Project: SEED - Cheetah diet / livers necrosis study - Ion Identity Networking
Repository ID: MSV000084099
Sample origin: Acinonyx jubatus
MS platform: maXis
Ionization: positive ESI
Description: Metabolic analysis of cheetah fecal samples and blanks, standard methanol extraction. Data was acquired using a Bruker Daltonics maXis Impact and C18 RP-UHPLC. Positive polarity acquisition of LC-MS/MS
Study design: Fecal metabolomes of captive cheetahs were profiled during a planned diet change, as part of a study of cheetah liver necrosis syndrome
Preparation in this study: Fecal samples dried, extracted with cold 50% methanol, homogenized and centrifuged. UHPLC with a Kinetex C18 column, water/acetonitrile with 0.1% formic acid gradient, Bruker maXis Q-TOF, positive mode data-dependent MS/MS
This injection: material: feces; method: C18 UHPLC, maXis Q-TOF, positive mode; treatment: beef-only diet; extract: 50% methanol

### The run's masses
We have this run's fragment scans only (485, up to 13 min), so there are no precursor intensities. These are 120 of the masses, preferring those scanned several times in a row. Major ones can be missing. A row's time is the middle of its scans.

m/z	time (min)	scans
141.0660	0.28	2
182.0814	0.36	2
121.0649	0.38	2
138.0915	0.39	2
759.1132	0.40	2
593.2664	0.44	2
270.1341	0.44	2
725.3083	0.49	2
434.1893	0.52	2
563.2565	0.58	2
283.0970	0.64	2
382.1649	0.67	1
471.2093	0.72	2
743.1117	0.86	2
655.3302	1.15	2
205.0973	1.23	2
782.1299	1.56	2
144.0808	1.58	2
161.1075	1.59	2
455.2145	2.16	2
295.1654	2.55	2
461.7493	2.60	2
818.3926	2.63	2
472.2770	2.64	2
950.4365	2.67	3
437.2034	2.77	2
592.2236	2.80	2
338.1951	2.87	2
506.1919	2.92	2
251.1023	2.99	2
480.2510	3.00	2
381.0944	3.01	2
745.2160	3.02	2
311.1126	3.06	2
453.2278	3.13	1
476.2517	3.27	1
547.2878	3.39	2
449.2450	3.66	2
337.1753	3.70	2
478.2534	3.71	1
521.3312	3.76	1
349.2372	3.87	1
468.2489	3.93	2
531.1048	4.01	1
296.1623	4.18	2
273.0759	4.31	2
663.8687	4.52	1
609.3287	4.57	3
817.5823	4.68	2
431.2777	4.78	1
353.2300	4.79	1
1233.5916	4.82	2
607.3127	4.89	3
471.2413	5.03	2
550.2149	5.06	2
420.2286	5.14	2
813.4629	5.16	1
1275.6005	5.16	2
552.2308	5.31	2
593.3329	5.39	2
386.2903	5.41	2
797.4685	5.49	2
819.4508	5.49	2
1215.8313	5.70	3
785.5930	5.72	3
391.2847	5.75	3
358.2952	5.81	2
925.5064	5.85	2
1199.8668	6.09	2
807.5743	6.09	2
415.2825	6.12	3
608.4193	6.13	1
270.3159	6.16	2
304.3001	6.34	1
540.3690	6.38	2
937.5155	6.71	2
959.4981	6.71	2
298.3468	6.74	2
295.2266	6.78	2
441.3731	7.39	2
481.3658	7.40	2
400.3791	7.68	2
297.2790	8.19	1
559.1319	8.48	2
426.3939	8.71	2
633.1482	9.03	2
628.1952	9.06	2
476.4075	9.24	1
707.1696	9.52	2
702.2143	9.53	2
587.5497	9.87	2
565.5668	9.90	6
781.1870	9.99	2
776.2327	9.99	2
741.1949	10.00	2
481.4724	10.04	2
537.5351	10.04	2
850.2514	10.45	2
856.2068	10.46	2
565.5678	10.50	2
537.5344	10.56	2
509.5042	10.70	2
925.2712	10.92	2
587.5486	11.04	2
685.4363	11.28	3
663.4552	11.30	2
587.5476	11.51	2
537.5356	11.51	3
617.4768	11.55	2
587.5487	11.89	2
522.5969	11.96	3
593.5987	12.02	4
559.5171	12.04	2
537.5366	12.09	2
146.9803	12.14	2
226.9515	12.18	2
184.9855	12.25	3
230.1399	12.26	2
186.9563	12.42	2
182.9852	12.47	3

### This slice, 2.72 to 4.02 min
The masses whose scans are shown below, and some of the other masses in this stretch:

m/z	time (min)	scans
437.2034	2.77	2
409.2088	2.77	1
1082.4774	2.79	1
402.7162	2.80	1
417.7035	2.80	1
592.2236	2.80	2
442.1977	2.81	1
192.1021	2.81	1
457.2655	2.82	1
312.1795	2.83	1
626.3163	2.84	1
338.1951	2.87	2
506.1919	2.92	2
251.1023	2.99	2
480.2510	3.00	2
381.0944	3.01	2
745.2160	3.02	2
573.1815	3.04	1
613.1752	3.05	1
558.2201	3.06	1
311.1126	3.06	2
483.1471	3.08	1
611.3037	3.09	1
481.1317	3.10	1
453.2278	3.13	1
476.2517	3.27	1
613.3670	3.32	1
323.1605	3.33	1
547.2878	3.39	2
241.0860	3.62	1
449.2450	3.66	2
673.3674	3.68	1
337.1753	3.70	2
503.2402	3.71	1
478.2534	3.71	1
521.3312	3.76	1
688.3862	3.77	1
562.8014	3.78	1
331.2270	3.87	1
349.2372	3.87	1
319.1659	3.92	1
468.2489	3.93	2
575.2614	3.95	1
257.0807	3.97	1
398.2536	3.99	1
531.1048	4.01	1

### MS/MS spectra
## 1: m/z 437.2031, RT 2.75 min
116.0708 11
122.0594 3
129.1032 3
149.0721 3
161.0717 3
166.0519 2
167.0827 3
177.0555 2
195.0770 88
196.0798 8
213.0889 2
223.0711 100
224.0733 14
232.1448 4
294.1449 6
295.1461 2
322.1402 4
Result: Best ion formula, uncertain: C20H29N4O7+.
Annotated peaks:
- 116.0708 C5H10NO2+
- 195.0770 C9H11N2O3+
- 223.0711 C10H11N2O4+
- 232.1448 C13H18N3O+
- 294.1449 C14H20N3O4+

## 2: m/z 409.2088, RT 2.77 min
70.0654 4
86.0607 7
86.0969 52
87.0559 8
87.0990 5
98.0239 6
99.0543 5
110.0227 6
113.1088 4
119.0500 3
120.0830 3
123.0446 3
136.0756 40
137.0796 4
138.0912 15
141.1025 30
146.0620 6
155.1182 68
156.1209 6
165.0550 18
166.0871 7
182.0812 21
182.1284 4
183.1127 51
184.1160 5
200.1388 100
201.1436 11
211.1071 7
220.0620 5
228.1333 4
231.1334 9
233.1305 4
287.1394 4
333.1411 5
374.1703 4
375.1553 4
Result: Tentatively Asn-Leu-Tyr, CC(C)CC(NC(=O)C(N)CC(N)=O)C(=O)NC(Cc1ccc(O)cc1)C(=O)O or a related isomer (C19H28N4O6, [M+H]+).
Candidates for C19H28N4O6 [M+H]+, with the chance of each:
- Asn-Leu-Tyr, CC(C)CC(NC(=O)C(N)CC(N)=O)C(=O)NC(Cc1ccc(O)cc1)C(=O)O, p=0.42
- Asn-Ile-Tyr, CCC(C)C(NC(=O)C(N)CC(N)=O)C(=O)NC(Cc1ccc(O)cc1)C(=O)O, p=0.10
- other, p=0.48
Annotated peaks:
- 70.0654 C4H8N+
- 86.0607 C4H8NO+
- 86.0969 C5H12N+
- 87.0559 C3H7N2O+
- 98.0239 C4H4NO2+
- 136.0756 C8H10NO+
- 138.0912 C8H12NO+
- 141.1025 C7H13N2O+
- 155.1182 C8H15N2O+
- 165.0550 C9H9O3+
- 166.0871 C9H12NO2+
- 182.0812 C9H12NO3+
- 183.1127 C9H15N2O2+
- 200.1388 C9H18N3O2+
- 211.1071 C10H15N2O3+
- 231.1334 C10H19N2O4+
- 287.1394 C16H19N2O3+

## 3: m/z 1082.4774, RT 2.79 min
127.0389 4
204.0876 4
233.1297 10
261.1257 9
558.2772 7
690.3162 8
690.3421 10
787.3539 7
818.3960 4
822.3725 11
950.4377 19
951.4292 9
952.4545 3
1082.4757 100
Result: Losses from the precursor: C5H8O4 to 950.4377. Small ions: 127.0389 C6H7O3+.

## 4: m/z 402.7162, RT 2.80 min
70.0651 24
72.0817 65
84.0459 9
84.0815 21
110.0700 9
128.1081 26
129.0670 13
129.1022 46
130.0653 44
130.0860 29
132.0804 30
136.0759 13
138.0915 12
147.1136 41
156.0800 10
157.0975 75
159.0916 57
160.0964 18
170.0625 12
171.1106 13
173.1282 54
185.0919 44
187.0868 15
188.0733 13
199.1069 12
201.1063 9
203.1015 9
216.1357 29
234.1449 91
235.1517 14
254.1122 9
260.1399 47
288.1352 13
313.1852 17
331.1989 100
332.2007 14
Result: Small ions: 159.0916 C10H11N2+, 157.0975 C7H13N2O2+, 138.0915 C8H12NO+, 136.0759 C8H10NO+, 132.0804 C9H10N+, 130.0860 C6H12NO2+, 130.0653 C9H8N+, 129.1022 C6H13N2O+, 70.0651 C4H8N+.

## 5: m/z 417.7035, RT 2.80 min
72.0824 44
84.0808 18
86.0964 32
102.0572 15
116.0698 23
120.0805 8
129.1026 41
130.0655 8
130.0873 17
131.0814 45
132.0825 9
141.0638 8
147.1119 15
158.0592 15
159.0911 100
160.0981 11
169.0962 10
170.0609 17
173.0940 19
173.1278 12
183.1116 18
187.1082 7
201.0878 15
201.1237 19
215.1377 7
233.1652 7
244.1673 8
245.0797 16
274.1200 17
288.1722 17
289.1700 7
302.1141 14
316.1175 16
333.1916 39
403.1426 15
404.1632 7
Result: Small ions: 131.0814 C5H11N2O2+, 130.0655 C9H8N+, 129.1026 C6H13N2O+, 120.0805 C8H10N+, 86.0964 C5H12N+, 84.0808 C5H10N+.

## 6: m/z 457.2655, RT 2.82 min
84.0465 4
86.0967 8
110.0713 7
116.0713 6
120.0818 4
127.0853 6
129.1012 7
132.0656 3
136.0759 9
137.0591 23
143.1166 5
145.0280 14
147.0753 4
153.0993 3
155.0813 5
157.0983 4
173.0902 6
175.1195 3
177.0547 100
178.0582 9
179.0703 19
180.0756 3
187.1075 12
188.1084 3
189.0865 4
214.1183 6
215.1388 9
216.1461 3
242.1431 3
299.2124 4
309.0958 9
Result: Best ion formula, uncertain: C21H37N4O7+. This scan alone may not settle the call.
Annotated peaks:
- 86.0967 C5H12N+
- 110.0713 C5H8N3+
- 116.0713 C5H10NO2+
- 136.0759 C8H10NO+
- 137.0591 C8H9O2+
- 145.0280 C9H5O2+
- 155.0813 C7H11N2O2+
- 177.0547 C10H9O3+
- 179.0703 C10H11O3+
- 187.1075 C8H15N2O3+
- 189.0865 C7H13N2O4+
- 214.1183 C9H16N3O3+
- 215.1388 C10H19N2O3+

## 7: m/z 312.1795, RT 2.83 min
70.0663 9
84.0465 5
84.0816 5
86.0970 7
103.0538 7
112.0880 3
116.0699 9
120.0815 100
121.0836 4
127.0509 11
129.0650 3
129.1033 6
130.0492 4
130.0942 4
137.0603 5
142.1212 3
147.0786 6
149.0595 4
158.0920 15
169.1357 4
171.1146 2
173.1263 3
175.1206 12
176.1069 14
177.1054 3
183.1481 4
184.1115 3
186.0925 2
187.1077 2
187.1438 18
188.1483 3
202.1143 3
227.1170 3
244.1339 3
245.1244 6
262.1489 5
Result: Small ions: 137.0603 C8H9O2+, 103.0538 C8H7+, 86.0970 C5H12N+.

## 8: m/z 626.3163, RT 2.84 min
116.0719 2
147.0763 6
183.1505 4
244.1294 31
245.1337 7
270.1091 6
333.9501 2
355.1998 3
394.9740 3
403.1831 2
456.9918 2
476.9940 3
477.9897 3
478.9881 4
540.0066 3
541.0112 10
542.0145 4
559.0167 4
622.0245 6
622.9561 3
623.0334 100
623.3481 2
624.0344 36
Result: Best ion formula, uncertain: C27H44N7O10+. Some main peaks are unassigned, so the spectrum may be mixed.

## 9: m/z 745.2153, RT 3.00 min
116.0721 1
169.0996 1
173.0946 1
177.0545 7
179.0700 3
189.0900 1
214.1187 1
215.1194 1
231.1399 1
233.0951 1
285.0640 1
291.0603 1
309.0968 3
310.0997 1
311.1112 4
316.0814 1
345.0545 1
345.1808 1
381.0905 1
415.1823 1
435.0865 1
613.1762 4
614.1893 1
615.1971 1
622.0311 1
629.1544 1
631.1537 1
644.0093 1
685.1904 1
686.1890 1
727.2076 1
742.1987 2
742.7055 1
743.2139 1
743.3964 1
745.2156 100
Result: Best ion formula, uncertain: C30H42NaO20+.
Annotated peaks:
- 173.0946 C10H14NaO+
- 177.0545 C10H9O3+
- 179.0700 C10H11O3+
- 309.0968 C15H17O7+
- 311.1112 C13H20NaO7+
- 415.1823 C16H31O12+
- 727.2076 C30H40NaO19+

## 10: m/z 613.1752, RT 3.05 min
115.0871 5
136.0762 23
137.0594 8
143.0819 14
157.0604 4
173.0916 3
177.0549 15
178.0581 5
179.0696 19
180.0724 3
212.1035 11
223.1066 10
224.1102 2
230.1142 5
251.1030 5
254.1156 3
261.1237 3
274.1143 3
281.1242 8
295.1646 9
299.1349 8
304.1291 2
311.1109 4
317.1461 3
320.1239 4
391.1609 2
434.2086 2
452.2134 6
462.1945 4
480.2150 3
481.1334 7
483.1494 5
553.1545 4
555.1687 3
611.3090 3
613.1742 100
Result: Best ion formula, uncertain: C25H34NaO16+.
Annotated peaks:
- 137.0594 C8H9O2+
- 177.0549 C10H9O3+
- 179.0696 C10H11O3+
- 212.1035 C11H16O4+•
- 254.1156 C13H18O5+•
- 281.1242 C11H21O8+
- 299.1349 C11H23O9+
- 311.1109 C13H20NaO7+
- 320.1239 C15H21NaO6+•
- 391.1609 C17H27O10+
- 555.1687 C23H32NaO14+
- 613.1742 C25H34NaO16+ (precursor)

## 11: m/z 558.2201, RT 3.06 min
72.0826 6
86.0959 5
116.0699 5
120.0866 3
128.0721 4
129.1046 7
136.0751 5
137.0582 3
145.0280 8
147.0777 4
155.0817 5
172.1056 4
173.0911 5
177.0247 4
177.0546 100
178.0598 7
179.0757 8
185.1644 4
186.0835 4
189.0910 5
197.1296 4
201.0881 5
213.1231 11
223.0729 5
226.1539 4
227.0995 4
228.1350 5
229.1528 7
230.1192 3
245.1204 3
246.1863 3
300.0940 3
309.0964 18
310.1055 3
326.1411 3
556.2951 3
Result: Small ions: 155.0817 C7H11N2O2+, 86.0959 C5H12N+.

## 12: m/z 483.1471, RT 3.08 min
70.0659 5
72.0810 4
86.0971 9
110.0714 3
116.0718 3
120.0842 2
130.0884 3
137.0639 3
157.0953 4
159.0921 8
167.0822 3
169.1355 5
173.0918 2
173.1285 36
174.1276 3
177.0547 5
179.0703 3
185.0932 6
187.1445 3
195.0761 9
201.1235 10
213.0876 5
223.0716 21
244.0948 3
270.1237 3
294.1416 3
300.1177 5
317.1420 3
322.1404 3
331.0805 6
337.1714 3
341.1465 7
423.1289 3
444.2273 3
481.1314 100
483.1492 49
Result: Small ions: 173.1285 C8H17N2O2+, 159.0921 C10H11N2+.

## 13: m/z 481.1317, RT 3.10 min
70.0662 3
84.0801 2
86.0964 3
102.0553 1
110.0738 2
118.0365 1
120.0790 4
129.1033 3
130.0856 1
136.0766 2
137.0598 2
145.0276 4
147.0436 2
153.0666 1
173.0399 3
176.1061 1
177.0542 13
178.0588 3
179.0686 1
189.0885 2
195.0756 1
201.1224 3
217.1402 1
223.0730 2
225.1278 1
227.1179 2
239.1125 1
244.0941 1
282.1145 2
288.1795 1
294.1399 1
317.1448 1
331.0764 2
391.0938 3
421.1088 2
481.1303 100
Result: Small ions: 102.0553 C4H8NO2+, 86.0964 C5H12N+.

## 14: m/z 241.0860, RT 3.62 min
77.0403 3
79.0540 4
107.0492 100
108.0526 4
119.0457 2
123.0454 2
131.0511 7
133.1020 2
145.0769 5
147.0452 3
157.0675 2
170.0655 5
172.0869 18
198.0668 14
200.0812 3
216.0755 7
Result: The ion is C15H13O3+.
Candidates for C15H12O3 [M+H]+, with the chance of each:
- Phenoxodiol, Oc1ccc(C2=Cc3ccc(O)cc3OC2)cc1, p=0.11
- other, p=0.89
Annotated peaks:
- 107.0492 C7H7O+
- 198.0668 C13H10O2+•

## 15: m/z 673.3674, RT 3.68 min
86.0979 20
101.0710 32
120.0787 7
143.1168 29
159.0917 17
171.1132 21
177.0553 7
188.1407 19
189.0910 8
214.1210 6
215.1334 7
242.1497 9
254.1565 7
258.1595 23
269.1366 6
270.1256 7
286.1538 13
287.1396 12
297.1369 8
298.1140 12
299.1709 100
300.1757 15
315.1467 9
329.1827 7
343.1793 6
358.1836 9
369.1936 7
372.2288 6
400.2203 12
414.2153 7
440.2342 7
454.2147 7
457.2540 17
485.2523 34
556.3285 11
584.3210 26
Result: Ion C32H49N8O8+, likely [M+H]+ of C32H48N8O8; structure open.
Candidates for C32H48N8O8 [M+H]+, with the chance of each:
- CC(C)CC(NC(=O)CN)C(=O)NC(CCC(N)=O)C(=O)NC(Cc1c[nH]c2ccccc12)C(=O)NC(C(=O)NC(C)C(=O)O)C(C)C (in silico), p=0.10
- other, p=0.90
Annotated peaks:
- 101.0710 C4H9N2O+
- 159.0917 C10H11N2+
- 171.1132 C8H15N2O2+
- 177.0553 C10H9O3+
- 189.0910 C12H13O2+
- 242.1497 C11H20N3O3+
- 258.1595 C15H20N3O+
- 269.1366 C10H17N6O3+
- 286.1538 C14H18N6O+•
- 287.1396 C16H19N2O3+
- 298.1140 C11H16N5O5+
- 358.1836 C13H24N7O5+
- 372.2288 C21H30N3O3+
- 400.2203 C17H30N5O6+
- 457.2540 C22H37N2O8+
- 556.3285 C31H40N8O2+•

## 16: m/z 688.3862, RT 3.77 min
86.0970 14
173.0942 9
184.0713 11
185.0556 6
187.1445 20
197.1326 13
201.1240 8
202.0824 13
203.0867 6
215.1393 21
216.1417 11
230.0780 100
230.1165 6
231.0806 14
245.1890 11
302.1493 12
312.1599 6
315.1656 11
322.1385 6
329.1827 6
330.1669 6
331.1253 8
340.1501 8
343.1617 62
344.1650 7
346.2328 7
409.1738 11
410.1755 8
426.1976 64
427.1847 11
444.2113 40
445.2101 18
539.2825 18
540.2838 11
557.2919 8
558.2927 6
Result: Ion C30H54N7O11+, likely [M+H]+ of C30H53N7O11; structure open.
Annotated peaks:
- 86.0970 C5H12N+
- 184.0713 C7H10N3O3+
- 185.0556 C7H9N2O4+
- 187.1445 C9H19N2O2+
- 197.1326 C15H17+
- 201.1240 C9H17N2O3+
- 202.0824 C7H12N3O4+
- 215.1393 C10H19N2O3+
- 245.1890 C15H23N3+•
- 302.1493 C16H20N3O3+
- 312.1599 C19H22NO3+
- 329.1827 C14H25N4O5+
- 331.1253 C12H19N4O7+
- 340.1501 C15H22N3O6+
- 343.1617 C14H23N4O6+
- 409.1738 C20H27NO8+•
- 427.1847 C20H29NO9+•
- 444.2113 C20H32N2O9+•
- 539.2825 C24H39N6O8+
- 540.2838 C28H38N5O6+
- 557.2919 C24H41N6O9+

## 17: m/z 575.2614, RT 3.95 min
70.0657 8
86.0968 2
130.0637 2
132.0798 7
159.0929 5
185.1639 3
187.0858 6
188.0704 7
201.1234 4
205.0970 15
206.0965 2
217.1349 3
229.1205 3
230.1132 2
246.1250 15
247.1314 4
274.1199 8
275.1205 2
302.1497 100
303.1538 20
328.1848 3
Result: Ion C30H35N6O6+, likely [M+H]+ of C30H34N6O6; structure open. Likely class: Polypeptides.
Candidates for C30H34N6O6 [M+H]+, with the chance of each:
- NC(CO)C(=O)NC(Cc1c[nH]c2ccccc12)C(=O)N1CCCC1C(=O)NC(Cc1c[nH]c2ccccc12)C(=O)O (in silico), p=0.18
- NC(Cc1c[nH]c2ccccc12)C(=O)NC(CO)C(=O)N1CCCC1C(=O)NC(Cc1c[nH]c2ccccc12)C(=O)O (in silico), p=0.05
- other, p=0.77
Annotated peaks:
- 70.0657 C4H8N+
- 188.0704 C11H10NO2+
- 201.1234 C9H17N2O3+
- 205.0970 C11H13N2O2+
- 246.1250 C15H18O3+•
- 302.1497 C16H20N3O3+

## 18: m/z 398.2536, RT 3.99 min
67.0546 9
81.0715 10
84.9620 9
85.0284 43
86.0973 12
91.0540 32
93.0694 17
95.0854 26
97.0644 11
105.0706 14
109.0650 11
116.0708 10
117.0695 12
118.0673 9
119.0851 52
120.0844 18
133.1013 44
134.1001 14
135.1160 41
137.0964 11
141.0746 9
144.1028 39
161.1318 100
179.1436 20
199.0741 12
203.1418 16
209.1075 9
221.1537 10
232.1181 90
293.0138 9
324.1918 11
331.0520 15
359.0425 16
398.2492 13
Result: Fragments are those of a acylcarnitine. Mass fits CAR 14:3;O2, C21H35NO6, as [M+H]+. The places of the oxygens and of any double bond are not determined.
Annotated peaks:
- 67.0546 C5H7+
- 85.0284 C4H5O2+
- 86.0973 C5H12N+
- 91.0540 C7H7+
- 93.0694 C7H9+
- 95.0854 C7H11+
- 97.0644 C6H9O+
- 105.0706 C8H9+
- 109.0650 C7H9O+
- 116.0708 C5H10NO2+
- 117.0695 C9H9+
- 119.0851 C9H11+
- 133.1013 C10H13+
- 135.1160 C10H15+
- 137.0964 C9H13O+
- 144.1028 C7H14NO2+
- 161.1318 C12H17+
- 179.1436 C12H19O+
- 221.1537 C14H21O2+
- 232.1181 C10H18NO5+

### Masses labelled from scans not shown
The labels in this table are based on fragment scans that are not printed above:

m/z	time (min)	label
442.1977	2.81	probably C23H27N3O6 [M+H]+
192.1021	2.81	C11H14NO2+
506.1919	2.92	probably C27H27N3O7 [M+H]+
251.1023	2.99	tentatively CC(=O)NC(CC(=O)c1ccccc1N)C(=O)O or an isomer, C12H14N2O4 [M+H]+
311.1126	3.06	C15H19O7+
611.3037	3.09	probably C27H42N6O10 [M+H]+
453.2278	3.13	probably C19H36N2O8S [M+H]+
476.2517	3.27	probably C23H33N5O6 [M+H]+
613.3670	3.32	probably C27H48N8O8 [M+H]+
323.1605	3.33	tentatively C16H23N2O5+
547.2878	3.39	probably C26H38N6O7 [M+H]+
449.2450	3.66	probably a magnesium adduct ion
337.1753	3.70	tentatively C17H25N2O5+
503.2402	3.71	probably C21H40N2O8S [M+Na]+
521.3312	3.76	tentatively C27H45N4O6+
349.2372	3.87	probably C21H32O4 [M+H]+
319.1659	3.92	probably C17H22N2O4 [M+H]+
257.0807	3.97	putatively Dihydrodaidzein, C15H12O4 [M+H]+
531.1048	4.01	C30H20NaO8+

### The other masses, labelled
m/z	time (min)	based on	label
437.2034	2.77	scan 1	tentatively C20H29N4O7+
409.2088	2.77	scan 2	tentatively Asn-Leu-Tyr or an isomer, C19H28N4O6 [M+H]+
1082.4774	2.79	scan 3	unknown
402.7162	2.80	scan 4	unknown
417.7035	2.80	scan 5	unknown
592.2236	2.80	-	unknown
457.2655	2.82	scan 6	tentatively C21H37N4O7+
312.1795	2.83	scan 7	unknown
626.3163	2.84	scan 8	tentatively C27H44N7O10+ (the spectrum may be mixed)
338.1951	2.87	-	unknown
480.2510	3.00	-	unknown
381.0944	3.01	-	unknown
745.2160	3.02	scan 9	tentatively C30H42NaO20+
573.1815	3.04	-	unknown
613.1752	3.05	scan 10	tentatively C25H34NaO16+
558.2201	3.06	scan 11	unknown
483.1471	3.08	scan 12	unknown
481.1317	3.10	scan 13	unknown
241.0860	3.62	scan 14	C15H13O3+
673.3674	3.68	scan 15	probably C32H48N8O8 [M+H]+
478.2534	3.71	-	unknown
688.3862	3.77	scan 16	probably C30H53N7O11 [M+H]+
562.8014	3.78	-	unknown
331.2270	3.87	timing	probably [M+H-H2O]+ of the molecule that gives 349.2372 (C21H32O4)
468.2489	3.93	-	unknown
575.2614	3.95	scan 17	probably C30H34N6O6 [M+H]+
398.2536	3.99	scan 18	CAR 14:3;O2, C21H35NO6 [M+H]+

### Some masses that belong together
- At 3.87 min, 2 masses probably come from one molecule, C21H32O4: 349.2372 [M+H]+ and 331.2270 [M+H-H2O]+.